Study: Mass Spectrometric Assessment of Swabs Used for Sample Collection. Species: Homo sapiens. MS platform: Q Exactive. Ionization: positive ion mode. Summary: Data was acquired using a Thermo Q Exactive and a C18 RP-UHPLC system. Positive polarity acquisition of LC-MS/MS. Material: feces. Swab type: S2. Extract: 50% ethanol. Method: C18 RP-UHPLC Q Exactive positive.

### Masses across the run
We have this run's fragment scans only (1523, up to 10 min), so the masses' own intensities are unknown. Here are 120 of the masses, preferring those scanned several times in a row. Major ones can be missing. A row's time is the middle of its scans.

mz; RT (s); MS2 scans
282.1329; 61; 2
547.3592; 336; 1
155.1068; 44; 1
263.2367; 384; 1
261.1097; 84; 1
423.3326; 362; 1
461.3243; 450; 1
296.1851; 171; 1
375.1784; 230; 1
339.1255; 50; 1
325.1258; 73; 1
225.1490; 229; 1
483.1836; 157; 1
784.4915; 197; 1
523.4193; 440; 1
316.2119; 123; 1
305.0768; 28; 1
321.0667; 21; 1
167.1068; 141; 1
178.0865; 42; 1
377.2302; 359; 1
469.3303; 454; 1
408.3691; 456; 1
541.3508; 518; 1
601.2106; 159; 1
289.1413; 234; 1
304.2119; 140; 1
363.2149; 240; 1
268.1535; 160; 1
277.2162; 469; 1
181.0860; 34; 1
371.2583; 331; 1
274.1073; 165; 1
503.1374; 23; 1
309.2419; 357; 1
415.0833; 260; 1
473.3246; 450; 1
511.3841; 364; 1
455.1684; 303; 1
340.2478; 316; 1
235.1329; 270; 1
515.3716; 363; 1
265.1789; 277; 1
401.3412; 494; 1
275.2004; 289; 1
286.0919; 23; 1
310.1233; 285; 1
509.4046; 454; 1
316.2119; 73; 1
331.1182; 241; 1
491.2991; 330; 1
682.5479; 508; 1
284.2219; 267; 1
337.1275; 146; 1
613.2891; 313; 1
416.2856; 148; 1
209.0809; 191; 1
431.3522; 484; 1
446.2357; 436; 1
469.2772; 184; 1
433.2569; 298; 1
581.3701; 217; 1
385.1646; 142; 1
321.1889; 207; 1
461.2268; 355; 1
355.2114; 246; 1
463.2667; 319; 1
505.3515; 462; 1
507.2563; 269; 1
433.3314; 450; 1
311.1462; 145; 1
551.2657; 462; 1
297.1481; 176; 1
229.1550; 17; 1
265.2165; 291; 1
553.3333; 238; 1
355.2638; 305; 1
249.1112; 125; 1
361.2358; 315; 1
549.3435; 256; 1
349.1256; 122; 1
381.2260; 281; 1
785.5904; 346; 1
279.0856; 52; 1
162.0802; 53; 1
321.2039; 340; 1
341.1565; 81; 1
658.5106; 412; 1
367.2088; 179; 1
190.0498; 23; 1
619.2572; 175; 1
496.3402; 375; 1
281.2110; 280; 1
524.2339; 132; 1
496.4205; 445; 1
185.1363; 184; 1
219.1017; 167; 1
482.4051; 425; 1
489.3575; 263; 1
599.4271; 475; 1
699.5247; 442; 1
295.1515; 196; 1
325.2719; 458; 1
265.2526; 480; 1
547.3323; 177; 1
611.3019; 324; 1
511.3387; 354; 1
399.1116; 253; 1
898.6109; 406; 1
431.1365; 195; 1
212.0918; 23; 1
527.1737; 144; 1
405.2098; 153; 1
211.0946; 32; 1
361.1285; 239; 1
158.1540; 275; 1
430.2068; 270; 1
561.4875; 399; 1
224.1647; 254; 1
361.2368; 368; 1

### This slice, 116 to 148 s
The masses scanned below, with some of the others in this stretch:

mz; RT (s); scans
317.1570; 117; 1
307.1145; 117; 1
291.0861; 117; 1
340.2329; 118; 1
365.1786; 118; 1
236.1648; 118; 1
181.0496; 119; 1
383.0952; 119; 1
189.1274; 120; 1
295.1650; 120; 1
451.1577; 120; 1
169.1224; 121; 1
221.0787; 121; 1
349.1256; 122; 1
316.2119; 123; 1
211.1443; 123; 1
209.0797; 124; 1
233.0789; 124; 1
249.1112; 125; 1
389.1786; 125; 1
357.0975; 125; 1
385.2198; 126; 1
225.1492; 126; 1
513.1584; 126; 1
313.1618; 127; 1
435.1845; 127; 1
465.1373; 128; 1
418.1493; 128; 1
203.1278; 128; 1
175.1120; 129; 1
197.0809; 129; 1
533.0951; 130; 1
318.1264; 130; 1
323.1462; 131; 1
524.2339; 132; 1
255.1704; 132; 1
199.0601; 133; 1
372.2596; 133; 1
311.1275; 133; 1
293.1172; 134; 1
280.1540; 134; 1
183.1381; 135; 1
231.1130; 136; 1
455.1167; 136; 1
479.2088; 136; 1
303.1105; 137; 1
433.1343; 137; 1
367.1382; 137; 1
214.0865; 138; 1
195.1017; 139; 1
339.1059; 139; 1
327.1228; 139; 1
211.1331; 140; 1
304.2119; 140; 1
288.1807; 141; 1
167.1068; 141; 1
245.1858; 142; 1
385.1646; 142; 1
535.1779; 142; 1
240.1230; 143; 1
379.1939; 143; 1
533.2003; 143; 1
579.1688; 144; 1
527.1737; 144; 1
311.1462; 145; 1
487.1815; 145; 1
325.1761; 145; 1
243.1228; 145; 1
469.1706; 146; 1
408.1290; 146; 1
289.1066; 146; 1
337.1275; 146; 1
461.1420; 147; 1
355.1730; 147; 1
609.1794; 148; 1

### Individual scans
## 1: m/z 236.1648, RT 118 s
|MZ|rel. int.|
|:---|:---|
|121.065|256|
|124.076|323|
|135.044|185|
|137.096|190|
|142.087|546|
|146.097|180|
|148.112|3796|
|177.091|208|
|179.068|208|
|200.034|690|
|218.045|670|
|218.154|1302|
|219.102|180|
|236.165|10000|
Ion C14H22NO2+, likely [M+H]+ of C14H21NO2; structure open.
Assigned peaks: 121.065 C8H9O+ | 124.076 C7H10NO+ | 135.044 C8H7O2+ | 137.096 C9H13O+ (loss of C5H9NO) | 142.087 C7H12NO2+ (loss of C7H10) | 146.097 C10H12N+ (loss of C4H10O2) | 148.112 C10H14N+ (loss of C4H8O2) | 177.091 C11H13O2+ (loss of C3H9N) | 218.154 C14H20NO+ (loss of H2O) | 236.165 C14H22NO2+ precursor

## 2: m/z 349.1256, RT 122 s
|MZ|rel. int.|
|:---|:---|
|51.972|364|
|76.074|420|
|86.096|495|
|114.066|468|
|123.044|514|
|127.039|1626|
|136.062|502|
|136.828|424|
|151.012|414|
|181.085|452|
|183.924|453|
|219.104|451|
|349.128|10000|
Fragments with one fitting formula: 127.039 C6H7O3+, 123.044 C7H7O2+, 114.066 C4H8N3O+. Formula candidates: C14H17N6O5+, score 0.12. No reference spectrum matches.

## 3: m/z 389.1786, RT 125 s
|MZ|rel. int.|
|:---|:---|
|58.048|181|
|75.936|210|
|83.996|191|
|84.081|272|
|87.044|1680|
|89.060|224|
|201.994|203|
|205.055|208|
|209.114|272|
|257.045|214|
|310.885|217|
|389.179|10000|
Neutral losses: C6H12O6 to 209.114. Fragments with one fitting formula: 89.060 C4H9O2+, 87.044 C4H7O2+, 84.081 C5H10N+. Possible markers: 84.081 (lysine or pipecolate immonium). Formula: undetermined. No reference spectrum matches.

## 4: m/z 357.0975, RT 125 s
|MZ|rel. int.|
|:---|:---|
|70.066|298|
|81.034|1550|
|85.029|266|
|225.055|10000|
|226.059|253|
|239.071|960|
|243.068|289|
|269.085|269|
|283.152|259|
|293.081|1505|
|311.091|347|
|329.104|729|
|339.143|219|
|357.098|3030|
Best ion formula, uncertain: C19H17O7+.
Assigned peaks: 81.034 C5H5O+ | 225.055 C14H9O3+ | 239.071 C15H11O3+ | 293.081 C18H13O4+ (loss of CH2O2 + H2O) | 329.104 C18H17O6+ (loss of CO) | 357.098 C19H17O7+ precursor

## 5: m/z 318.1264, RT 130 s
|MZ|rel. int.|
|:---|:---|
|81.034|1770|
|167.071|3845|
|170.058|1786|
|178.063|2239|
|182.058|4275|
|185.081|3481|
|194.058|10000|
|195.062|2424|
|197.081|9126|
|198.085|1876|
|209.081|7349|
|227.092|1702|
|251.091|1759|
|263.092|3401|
Best ion formula, uncertain: C14H21O8+. What was isolated is the M+1 isotope of that ion.

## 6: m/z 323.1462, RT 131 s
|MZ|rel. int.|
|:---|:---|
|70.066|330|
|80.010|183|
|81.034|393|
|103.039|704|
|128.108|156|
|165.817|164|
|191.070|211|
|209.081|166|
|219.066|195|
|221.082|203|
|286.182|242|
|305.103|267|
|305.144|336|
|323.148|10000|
Fragments with one fitting formula: 128.108 C7H14NO+, 103.039 C4H7O3+, 81.034 C5H5O+, 70.066 C4H8N+. Possible markers: 70.066 (proline immonium). Formula: undetermined. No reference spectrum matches.

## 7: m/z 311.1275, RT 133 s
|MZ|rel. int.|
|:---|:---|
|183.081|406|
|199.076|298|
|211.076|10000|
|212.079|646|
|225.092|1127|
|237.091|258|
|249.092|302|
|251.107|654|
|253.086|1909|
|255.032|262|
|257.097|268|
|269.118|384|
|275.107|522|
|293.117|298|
Ion C19H19O4+, likely [M+H]+ of C19H18O4; structure open. A better scan would help confirm this.
Possible structures for C19H18O4 [M+H]+ (probability): O=C1CCc2ccc(O)c(c2)-c2cc(ccc2O)CCC(=O)C1 (in silico) (0.09) | O=C1C=CC(O)Cc2ccc(O)c(c2)-c2cc(ccc2O)CC1 (0.05) | none of these (0.86)
Assigned peaks: 183.081 C13H11O+ | 211.076 C14H11O2+ | 225.092 C15H13O2+ (loss of C4H6O2) | 251.107 C17H15O2+ (loss of C2H4O2) | 253.086 C16H13O3+ (loss of C3H6O) | 275.107 C19H15O2+ (loss of 2 H2O)

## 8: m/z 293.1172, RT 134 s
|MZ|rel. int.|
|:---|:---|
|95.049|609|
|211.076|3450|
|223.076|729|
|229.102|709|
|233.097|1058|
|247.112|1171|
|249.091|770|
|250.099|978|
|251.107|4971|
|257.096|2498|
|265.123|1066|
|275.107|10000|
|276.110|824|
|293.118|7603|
Comes out with scan 7, and the two masses fit one molecule, C19H18O4, as [M+H]+ there and [M+H-H2O]+ here. So this ion is probably C19H17O3+.
Assigned peaks: 95.049 C6H7O+ | 211.076 C14H11O2+ (loss of C5H6O) | 223.076 C15H11O2+ (loss of C4H6O) | 229.102 C18H13+ (loss of CH2O2 + H2O) | 233.097 C17H13O+ (loss of C2H4O2) | 247.112 C18H15O+ (loss of CH2O2) | 249.091 C17H13O2+ (loss of C2H4O) | 251.107 C17H15O2+ (loss of C2H2O) | 257.096 C19H13O+ (loss of 2 H2O) | 265.123 C18H17O2+ (loss of CO) | 275.107 C19H15O2+ (loss of H2O) | 293.118 C19H17O3+ precursor

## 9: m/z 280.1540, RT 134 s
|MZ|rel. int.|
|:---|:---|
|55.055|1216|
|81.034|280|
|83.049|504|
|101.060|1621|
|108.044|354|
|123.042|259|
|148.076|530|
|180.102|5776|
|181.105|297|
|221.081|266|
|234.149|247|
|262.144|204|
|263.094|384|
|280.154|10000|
Best ion formula, uncertain: C15H22NO4+.
Assigned peaks: 55.055 C4H7+ | 81.034 C5H5O+ | 83.049 C5H7O+ | 101.060 C5H9O2+ | 108.044 C6H6NO+ | 148.076 C9H10NO+ | 180.102 C10H14NO2+ | 221.081 C12H13O4+ (loss of C3H9N) | 234.149 C14H20NO2+ (loss of CH2O2) | 280.154 C15H22NO4+ precursor

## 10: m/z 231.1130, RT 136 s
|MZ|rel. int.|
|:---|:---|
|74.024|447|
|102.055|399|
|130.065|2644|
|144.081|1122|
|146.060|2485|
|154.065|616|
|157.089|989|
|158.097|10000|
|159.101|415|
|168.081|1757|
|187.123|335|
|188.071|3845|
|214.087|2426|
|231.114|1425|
C13H14N2O2, seen as [M+H]+. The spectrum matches Tetrahydroharman-3-carboxylic acid, CC1NC(C(=O)O)Cc2c1[nH]c1ccccc21 (MSI level 2). Compound class: Alkaloids and derivatives > Harmala alkaloids.
Assigned peaks: 74.024 C2H4NO2+ | 102.055 C4H8NO2+ | 130.065 C9H8N+ indolylmethyl (quinolinium) | 144.081 C10H10N+ (loss of C3H5NO2) | 146.060 C9H8NO+ (loss of C4H7NO) | 154.065 C11H8N+ (loss of C2H7NO2) | 158.097 C11H12N+ (loss of C2H3NO2) | 168.081 C12H10N+ (loss of CH5NO2) | 187.123 C12H15N2+ (loss of CO2) | 188.071 C11H10NO2+ (loss of C2H5N) | 214.087 C13H12NO2+ (loss of NH3) | 231.114 C13H15N2O2+ precursor

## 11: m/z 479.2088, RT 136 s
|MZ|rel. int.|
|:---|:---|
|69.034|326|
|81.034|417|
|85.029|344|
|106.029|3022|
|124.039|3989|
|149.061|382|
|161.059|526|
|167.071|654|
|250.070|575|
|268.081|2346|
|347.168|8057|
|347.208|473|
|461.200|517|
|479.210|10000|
Best ion formula, uncertain: C19H36NaO12+. A better scan would help confirm this.

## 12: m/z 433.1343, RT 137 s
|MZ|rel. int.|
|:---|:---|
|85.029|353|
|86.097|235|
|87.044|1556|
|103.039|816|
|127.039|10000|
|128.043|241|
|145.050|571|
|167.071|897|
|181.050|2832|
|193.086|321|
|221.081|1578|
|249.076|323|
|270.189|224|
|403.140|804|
Formula C18H24O12, ion [M+H]+. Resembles Licoagroside B (Cc1occc(=O)c1OC1OC(COC(=O)CC(C)(O)CC(=O)O)C(O)C(O)C1O) but not peak for peak; possibly an isomer. Belongs to Lipids and lipid-like molecules / Saccharolipids.
Assigned peaks: 85.029 C4H5O2+ | 103.039 C4H7O3+ | 127.039 C6H7O3+ | 145.050 C6H9O4+

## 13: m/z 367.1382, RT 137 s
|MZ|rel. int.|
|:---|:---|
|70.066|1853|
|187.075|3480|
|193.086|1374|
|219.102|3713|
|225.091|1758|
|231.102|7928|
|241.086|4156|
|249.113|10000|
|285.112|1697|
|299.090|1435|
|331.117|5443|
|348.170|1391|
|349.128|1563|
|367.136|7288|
Level 4: C18H22O8 | [M+H]+.
Assigned peaks: 187.075 C12H11O2+ | 193.086 C11H13O3+ | 219.102 C13H15O3+ | 225.091 C15H13O2+ | 231.102 C14H15O3+ | 241.086 C15H13O3+ | 249.113 C14H17O4+ | 285.112 C17H17O4+ | 331.117 C18H19O6+ (loss of 2 H2O) | 349.128 C18H21O7+ (loss of H2O) | 367.136 C18H23O8+ precursor

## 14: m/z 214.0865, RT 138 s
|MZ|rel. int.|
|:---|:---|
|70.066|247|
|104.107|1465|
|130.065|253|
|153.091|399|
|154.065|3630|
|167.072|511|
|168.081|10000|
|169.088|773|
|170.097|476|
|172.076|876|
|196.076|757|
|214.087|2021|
Appears at about the same time as scan 10, and the two masses fit one molecule, C13H14N2O2, as [M+H]+ there and [M+H-NH3]+ here. The ion is then C13H12NO2+.
Assigned peaks: 154.065 C11H8N+ (loss of C2H4O2) | 168.081 C12H10N+ (loss of CH2O2) | 170.097 C12H12N+ (loss of CO2) | 172.076 C11H10NO+ (loss of C2H2O) | 196.076 C13H10NO+ (loss of H2O) | 214.087 C13H12NO2+ precursor

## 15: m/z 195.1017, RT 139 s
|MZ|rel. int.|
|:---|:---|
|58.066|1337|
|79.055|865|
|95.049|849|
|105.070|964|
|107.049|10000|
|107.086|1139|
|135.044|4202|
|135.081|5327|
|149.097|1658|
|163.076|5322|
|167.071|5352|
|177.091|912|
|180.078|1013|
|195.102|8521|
Composition C11H15O3+; not identified further.
Assigned peaks: 79.055 C6H7+ | 95.049 C6H7O+ | 105.070 C8H9+ (loss of C3H6O3) | 107.049 C7H7O+ (loss of C4H8O2) | 107.086 C8H11+ (loss of C3H4O3) | 135.044 C8H7O2+ (loss of C3H8O) | 135.081 C9H11O+ (loss of C2H4O2) | 149.097 C10H13O+ (loss of CH2O2) | 163.076 C10H11O2+ (loss of CH4O) | 167.071 C9H11O3+ (loss of C2H4) | 177.091 C11H13O2+ (loss of H2O) | 180.078 C10H12O3+• | 195.102 C11H15O3+ precursor

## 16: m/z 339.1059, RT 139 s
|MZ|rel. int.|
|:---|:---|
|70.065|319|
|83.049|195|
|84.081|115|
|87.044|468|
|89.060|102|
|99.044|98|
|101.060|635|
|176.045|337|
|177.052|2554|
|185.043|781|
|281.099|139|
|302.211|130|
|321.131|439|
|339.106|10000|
Neutral losses: C6H10O5 to 177.052. Fragments with one fitting formula: 101.060 C5H9O2+, 87.044 C4H7O2+, 83.049 C5H7O+, 70.065 C4H8N+. Formula: undetermined. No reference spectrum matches.

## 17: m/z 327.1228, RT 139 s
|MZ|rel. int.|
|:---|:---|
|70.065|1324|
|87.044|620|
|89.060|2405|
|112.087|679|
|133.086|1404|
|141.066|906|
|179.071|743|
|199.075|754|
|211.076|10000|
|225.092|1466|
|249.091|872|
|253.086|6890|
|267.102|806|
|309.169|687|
Fragments with one fitting formula: 141.066 C6H9N2O2+, 133.086 C6H13O3+, 112.087 C5H10N3+, 89.060 C4H9O2+, 87.044 C4H7O2+, 70.065 C4H8N+. Possible markers: 89.060 (polyethylene glycol unit). Formula: undetermined. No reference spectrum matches.

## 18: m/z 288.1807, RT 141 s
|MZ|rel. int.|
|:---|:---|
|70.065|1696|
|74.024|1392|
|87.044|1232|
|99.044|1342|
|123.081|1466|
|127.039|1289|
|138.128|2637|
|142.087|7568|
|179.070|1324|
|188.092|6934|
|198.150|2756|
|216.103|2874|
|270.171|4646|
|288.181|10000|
Composition C14H26NO5+; not identified further.
Assigned peaks: 70.065 C4H8N+ | 74.024 C2H4NO2+ | 87.044 C4H7O2+ | 99.044 C5H7O2+ | 123.081 C8H11O+ | 127.039 C6H7O3+ | 138.128 C9H16N+ | 142.087 C7H12NO2+ | 188.092 C8H14NO4+ | 198.150 C11H20NO2+ (loss of C3H6O3) | 270.171 C14H24NO4+ (loss of H2O) | 288.181 C14H26NO5+ precursor

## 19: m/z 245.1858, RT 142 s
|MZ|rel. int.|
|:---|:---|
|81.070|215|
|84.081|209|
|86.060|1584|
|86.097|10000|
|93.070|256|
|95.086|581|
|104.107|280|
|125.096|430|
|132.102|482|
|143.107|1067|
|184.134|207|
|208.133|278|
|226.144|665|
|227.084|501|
Ion C12H25N2O3+, likely [M+H]+ of C12H24N2O3; structure open. Likely class: Carboxylic acids and derivatives.
Assigned peaks: 86.060 C4H8NO+ | 86.097 C5H12N+ | 95.086 C7H11+ | 125.096 C8H13O+ | 132.102 C6H14NO2+ | 143.107 C8H15O2+

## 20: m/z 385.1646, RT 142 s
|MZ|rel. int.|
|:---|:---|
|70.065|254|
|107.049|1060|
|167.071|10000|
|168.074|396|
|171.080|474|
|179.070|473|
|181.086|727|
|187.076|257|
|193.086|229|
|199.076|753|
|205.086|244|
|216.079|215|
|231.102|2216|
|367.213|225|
Composition C22H25O6+; not identified further.
Assigned peaks: 107.049 C7H7O+ | 167.071 C9H11O3+ | 171.080 C12H11O+ | 179.070 C10H11O3+ | 181.086 C10H13O3+ | 199.076 C13H11O2+ | 231.102 C14H15O3+

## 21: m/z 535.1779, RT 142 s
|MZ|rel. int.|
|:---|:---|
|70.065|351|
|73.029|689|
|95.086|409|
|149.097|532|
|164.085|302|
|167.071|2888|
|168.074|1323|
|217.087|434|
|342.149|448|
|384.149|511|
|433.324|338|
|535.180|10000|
Fragments with one fitting formula: 149.097 C10H13O+, 95.086 C7H11+, 73.029 C3H5O2+, 70.065 C4H8N+. Formula: undetermined. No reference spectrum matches.

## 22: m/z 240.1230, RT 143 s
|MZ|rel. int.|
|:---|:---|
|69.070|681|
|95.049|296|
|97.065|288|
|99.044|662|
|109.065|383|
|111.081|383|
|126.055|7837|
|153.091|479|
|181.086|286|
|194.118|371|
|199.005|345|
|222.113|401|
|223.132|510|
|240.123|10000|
Ion C12H18NO4+, likely [M+H]+ of C12H17NO4; structure open.
Possible structures for C12H17NO4 [M+H]+ (probability): 6-(3-hydroxy-2-methyl-4-oxo-1-pyridinyl)hexanoic acid, Cc1c(O)c(=O)ccn1CCCCCC(=O)O (0.18) | 6-(4-hydroxy-2-methyl-6-oxo-1-pyridinyl)hexanoic acid, Cc1cc(O)cc(=O)n1CCCCCC(=O)O (0.03) | none of these (0.79)
Assigned peaks: 69.070 C5H9+ | 99.044 C5H7O2+ | 109.065 C7H9O+ | 111.081 C7H11O+ | 126.055 C6H8NO2+ | 153.091 C9H13O2+ (loss of C3H5NO2) | 194.118 C11H16NO2+ (loss of CH2O2) | 222.113 C12H16NO3+ (loss of H2O) | 240.123 C12H18NO4+ precursor

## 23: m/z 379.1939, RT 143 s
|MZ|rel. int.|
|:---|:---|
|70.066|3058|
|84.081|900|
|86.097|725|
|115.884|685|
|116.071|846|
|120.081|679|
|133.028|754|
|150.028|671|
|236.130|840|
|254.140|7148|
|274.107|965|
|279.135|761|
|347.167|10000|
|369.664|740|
Neutral losses: CH4O to 347.167. Fragments with one fitting formula: 120.081 C8H10N+, 116.071 C5H10NO2+, 86.097 C5H12N+, 84.081 C5H10N+, 70.066 C4H8N+. Possible markers: 70.066 (proline immonium). Formula: undetermined. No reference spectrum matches.

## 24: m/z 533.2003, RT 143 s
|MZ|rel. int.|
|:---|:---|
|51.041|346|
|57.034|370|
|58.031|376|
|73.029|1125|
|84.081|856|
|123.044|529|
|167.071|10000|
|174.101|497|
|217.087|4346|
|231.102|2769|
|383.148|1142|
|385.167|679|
Composition C27H33O11+; not identified further.
Assigned peaks: 73.029 C3H5O2+ | 123.044 C7H7O2+ | 167.071 C9H11O3+ | 217.087 C13H13O3+ | 231.102 C14H15O3+ | 383.148 C22H23O6+

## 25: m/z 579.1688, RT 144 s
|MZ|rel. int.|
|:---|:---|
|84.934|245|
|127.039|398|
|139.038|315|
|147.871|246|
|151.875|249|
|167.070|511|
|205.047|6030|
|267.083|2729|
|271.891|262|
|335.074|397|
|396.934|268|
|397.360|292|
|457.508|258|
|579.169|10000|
Ion C25H32NaO14+, likely [M+Na]+ of C25H32O14; structure open.
Possible structures for C25H32O14 [M+Na]+ (probability): COc1cc(C(=O)OCC2OC(Oc3c(OC)cc(C(O)C(O)CO)cc3OC)C(O)C(O)C2O)ccc1O (in silico) (0.13) | none of these (0.87)
Assigned peaks: 127.039 C6H7O3+ | 139.038 C7H7O3+ | 167.070 C9H11O3+ | 205.047 C9H10NaO4+ | 267.083 C11H16NaO6+ | 335.074 C14H16NaO8+ | 579.169 C25H32NaO14+ precursor

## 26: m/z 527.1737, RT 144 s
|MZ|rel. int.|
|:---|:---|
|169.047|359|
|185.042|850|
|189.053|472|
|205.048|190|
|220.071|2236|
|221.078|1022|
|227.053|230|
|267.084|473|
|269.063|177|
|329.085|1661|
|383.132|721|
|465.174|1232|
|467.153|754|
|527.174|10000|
Ion C22H32NaO13+, likely [M+Na]+ of C22H32O13; structure open. Likely class: Saccharolipids.
Possible structures for C22H32O13 [M+Na]+ (probability): COc1cc(CCO)cc(OC)c1OC1OC(COC(=O)CC(C)(O)CC(=O)O)C(O)C(O)C1O (in silico) (0.10) | COc1cc(CC(O)CO)ccc1OC1OC(COC(=O)CC(C)(O)CC(=O)O)C(O)C(O)C1O (in silico) (0.04) | none of these (0.86)
Assigned peaks: 169.047 C6H10NaO4+ | 185.042 C6H10NaO5+ | 189.053 C9H10NaO3+ | 205.048 C9H10NaO4+ | 220.071 C10H13NaO4+• | 221.078 C10H14NaO4+ | 227.053 C8H12NaO6+ | 267.084 C11H16NaO6+ | 269.063 C10H14NaO7+ | 329.085 C12H18NaO9+ | 383.132 C16H24NaO9+ | 465.174 C21H30NaO10+ (loss of CH2O3) | 467.153 C20H28NaO11+ (loss of C2H4O2) | 527.174 C22H32NaO13+ precursor

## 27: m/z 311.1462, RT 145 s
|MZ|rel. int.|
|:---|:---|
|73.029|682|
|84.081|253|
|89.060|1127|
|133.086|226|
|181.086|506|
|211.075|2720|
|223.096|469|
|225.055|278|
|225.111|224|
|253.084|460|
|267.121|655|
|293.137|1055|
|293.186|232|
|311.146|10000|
Best ion formula, uncertain: C14H24NaO6+.
Assigned peaks: 73.029 C3H5O2+ | 89.060 C4H9O2+ | 133.086 C6H13O3+ | 181.086 C10H13O3+ | 267.121 C12H20NaO5+ (loss of C2H4O) | 293.137 C14H22NaO5+ (loss of H2O) | 311.146 C14H24NaO6+ precursor

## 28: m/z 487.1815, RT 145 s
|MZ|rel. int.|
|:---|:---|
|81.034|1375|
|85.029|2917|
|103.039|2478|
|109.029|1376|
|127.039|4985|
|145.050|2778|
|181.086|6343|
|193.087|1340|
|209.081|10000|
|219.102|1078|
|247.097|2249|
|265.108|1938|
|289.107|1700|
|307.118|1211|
Composition C22H31O12+; not identified further.
Assigned peaks: 81.034 C5H5O+ | 85.029 C4H5O2+ | 103.039 C4H7O3+ | 109.029 C6H5O2+ | 127.039 C6H7O3+ | 145.050 C6H9O4+ | 181.086 C10H13O3+ | 193.087 C11H13O3+ | 209.081 C11H13O4+ | 219.102 C13H15O3+ | 247.097 C14H15O4+ | 265.108 C14H17O5+ | 289.107 C16H17O5+ | 307.118 C16H19O6+

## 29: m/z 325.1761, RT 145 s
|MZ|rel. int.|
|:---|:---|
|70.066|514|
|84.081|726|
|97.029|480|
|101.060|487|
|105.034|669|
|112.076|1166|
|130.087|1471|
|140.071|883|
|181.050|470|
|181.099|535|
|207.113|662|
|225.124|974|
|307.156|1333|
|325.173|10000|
Fragments with one fitting formula: 140.071 C7H10NO2+, 130.087 C6H12NO2+, 112.076 C6H10NO+, 101.060 C5H9O2+, 97.029 C5H5O2+, 84.081 C5H10N+, 70.066 C4H8N+. Possible markers: 84.081 (lysine or pipecolate immonium), 70.066 (proline immonium). Formula: undetermined. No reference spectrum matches.

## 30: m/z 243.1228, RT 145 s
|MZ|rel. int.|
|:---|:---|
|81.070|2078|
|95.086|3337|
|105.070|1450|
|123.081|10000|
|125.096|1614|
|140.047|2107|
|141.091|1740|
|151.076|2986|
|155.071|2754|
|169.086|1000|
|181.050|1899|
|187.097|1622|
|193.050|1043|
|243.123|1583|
Composition C12H19O5+; not identified further.
Assigned peaks: 81.070 C6H9+ | 95.086 C7H11+ | 105.070 C8H9+ | 123.081 C8H11O+ | 125.096 C8H13O+ | 140.047 C7H8O3+• | 141.091 C8H13O2+ | 151.076 C9H11O2+ (loss of C3H8O3) | 155.071 C8H11O3+ (loss of C4H8O2) | 169.086 C9H13O3+ (loss of C3H6O2) | 181.050 C9H9O4+ | 187.097 C9H15O4+ (loss of C3H4O) | 243.123 C12H19O5+ precursor

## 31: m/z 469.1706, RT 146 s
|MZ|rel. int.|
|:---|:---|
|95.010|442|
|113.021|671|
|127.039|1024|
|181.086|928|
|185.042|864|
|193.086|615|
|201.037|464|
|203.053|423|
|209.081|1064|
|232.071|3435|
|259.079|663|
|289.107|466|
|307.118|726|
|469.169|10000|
[M+Na]+ of C20H30O11; a weak lead is COc1cc(C=CCO)cc(OC)c1OC(CO)COC1OC(CO)C(O)C(O)C1O or something close to it.
Assigned peaks: 95.010 C3H4NaO2+ | 113.021 C3H6NaO3+ | 127.039 C6H7O3+ | 181.086 C10H13O3+ | 185.042 C6H10NaO5+ | 193.086 C11H13O3+ | 201.037 C6H10NaO6+ | 203.053 C6H12NaO6+ | 209.081 C11H13O4+ | 232.071 C11H13NaO4+• | 259.079 C9H16NaO7+ | 307.118 C16H19O6+ | 469.169 C20H30NaO11+ precursor

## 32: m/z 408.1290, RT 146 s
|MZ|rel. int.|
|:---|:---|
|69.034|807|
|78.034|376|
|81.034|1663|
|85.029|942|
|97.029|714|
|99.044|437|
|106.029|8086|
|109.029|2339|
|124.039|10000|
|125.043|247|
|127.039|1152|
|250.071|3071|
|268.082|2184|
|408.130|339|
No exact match. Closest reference: Poliothrysoside, O=C(OCC1OC(Oc2ccc(O)cc2CO)C(O)C(O)C1O)c1ccccc1 ([M+H]+ 407.1337), shifted by +0.9952 (+N -CH). Ion C19H22NO9+, neutral C19H21NO9. The formula is firmer than the structure.
Assigned peaks: 78.034 C5H4N+ | 81.034 C5H5O+ | 85.029 C4H5O2+ | 97.029 C5H5O2+ | 106.029 C6H4NO+ | 109.029 C6H5O2+ | 124.039 C6H6NO2+ | 127.039 C6H7O3+ | 250.071 C12H12NO5+ | 268.082 C12H14NO6+ | 408.130 C19H22NO9+ precursor

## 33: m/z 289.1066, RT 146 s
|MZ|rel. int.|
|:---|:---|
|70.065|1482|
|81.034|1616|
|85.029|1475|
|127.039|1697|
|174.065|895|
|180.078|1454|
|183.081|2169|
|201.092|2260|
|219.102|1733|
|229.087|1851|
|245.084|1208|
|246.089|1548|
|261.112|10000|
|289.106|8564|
Neutral losses: CO to 261.112, C2H4O2 to 229.087. Fragments with one fitting formula: 127.039 C6H7O3+, 85.029 C4H5O2+, 81.034 C5H5O+, 70.065 C4H8N+. Formula: undetermined. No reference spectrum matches.

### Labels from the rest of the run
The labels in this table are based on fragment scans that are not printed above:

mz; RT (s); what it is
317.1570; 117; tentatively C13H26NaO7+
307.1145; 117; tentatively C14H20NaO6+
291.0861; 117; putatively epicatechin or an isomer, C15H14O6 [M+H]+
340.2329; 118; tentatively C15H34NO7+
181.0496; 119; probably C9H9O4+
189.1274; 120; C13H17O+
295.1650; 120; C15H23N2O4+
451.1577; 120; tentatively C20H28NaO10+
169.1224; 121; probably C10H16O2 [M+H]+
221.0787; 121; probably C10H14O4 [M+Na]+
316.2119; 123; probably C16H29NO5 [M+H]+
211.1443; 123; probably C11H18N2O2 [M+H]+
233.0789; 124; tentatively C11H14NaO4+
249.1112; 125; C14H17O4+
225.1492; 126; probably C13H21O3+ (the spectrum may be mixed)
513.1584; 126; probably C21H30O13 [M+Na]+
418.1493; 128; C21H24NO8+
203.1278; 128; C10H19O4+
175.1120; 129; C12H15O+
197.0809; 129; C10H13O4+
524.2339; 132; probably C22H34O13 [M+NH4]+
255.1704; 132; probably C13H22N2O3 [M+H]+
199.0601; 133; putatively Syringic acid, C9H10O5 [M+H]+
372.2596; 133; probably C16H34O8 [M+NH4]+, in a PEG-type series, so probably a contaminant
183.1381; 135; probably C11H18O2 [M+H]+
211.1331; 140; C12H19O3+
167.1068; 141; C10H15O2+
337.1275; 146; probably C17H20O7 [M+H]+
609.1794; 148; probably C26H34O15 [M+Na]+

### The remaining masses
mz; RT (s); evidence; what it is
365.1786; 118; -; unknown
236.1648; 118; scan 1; probably C14H21NO2 [M+H]+
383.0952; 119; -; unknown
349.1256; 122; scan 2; unknown
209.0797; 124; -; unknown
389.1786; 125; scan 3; unknown
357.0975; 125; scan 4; tentatively C19H17O7+
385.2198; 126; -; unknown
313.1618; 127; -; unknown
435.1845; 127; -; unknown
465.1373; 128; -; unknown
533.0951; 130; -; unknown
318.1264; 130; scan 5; perhaps an isotope peak of C14H21O8+
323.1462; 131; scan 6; unknown
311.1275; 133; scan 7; probably C19H18O4 [M+H]+
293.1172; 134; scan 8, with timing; probably [M+H-H2O]+ of the molecule that gives 311.1275 (C19H18O4)
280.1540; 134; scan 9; tentatively C15H22NO4+
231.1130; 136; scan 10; putatively Tetrahydroharman-3-carboxylic acid, C13H14N2O2 [M+H]+
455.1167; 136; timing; probably [M+Na]+ of the molecule that gives 433.1343 (tentatively Licoagroside B or an isomer)
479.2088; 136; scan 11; tentatively C19H36NaO12+
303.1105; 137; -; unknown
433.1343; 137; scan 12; tentatively Licoagroside B or an isomer, C18H24O12 [M+H]+
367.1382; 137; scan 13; probably C18H22O8 [M+H]+
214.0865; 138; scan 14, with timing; probably [M+H-NH3]+ of the molecule that gives 231.1130 (putatively Tetrahydroharman-3-carboxylic acid)
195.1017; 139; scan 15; C11H15O3+
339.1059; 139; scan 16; unknown
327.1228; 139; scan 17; unknown
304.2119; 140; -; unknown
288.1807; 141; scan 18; C14H26NO5+
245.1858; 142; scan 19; probably C12H24N2O3 [M+H]+
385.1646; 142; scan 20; C22H25O6+
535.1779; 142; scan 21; unknown
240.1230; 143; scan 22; probably C12H17NO4 [M+H]+
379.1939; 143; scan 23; unknown
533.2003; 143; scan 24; C27H33O11+
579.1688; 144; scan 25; probably C25H32O14 [M+Na]+
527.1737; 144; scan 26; probably C22H32O13 [M+Na]+
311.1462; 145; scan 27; tentatively C14H24NaO6+
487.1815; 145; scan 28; C22H31O12+
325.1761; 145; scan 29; unknown
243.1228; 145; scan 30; C12H19O5+
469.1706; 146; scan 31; tentatively COc1cc(C=CCO)cc(OC)c1OC(CO)COC1OC(CO)C(O)C(O)C1O or an isomer, C20H30O11 [M+Na]+
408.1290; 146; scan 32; probably C19H21NO9 [M+H]+
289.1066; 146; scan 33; unknown
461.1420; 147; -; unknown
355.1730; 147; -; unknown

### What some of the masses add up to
- At 133 s, 2 masses probably come from one molecule, C19H18O4: 311.1275 [M+H]+ and 293.1172 [M+H-H2O]+.
- At 136 s, 2 masses probably come from one molecule, putatively Tetrahydroharman-3-carboxylic acid (C13H14N2O2): 231.1130 [M+H]+ and 214.0865 [M+H-NH3]+.
- At 137 s, 2 masses probably come from one molecule, tentatively Licoagroside B or an isomer (C18H24O12): 433.1343 [M+H]+ and 455.1167 [M+Na]+.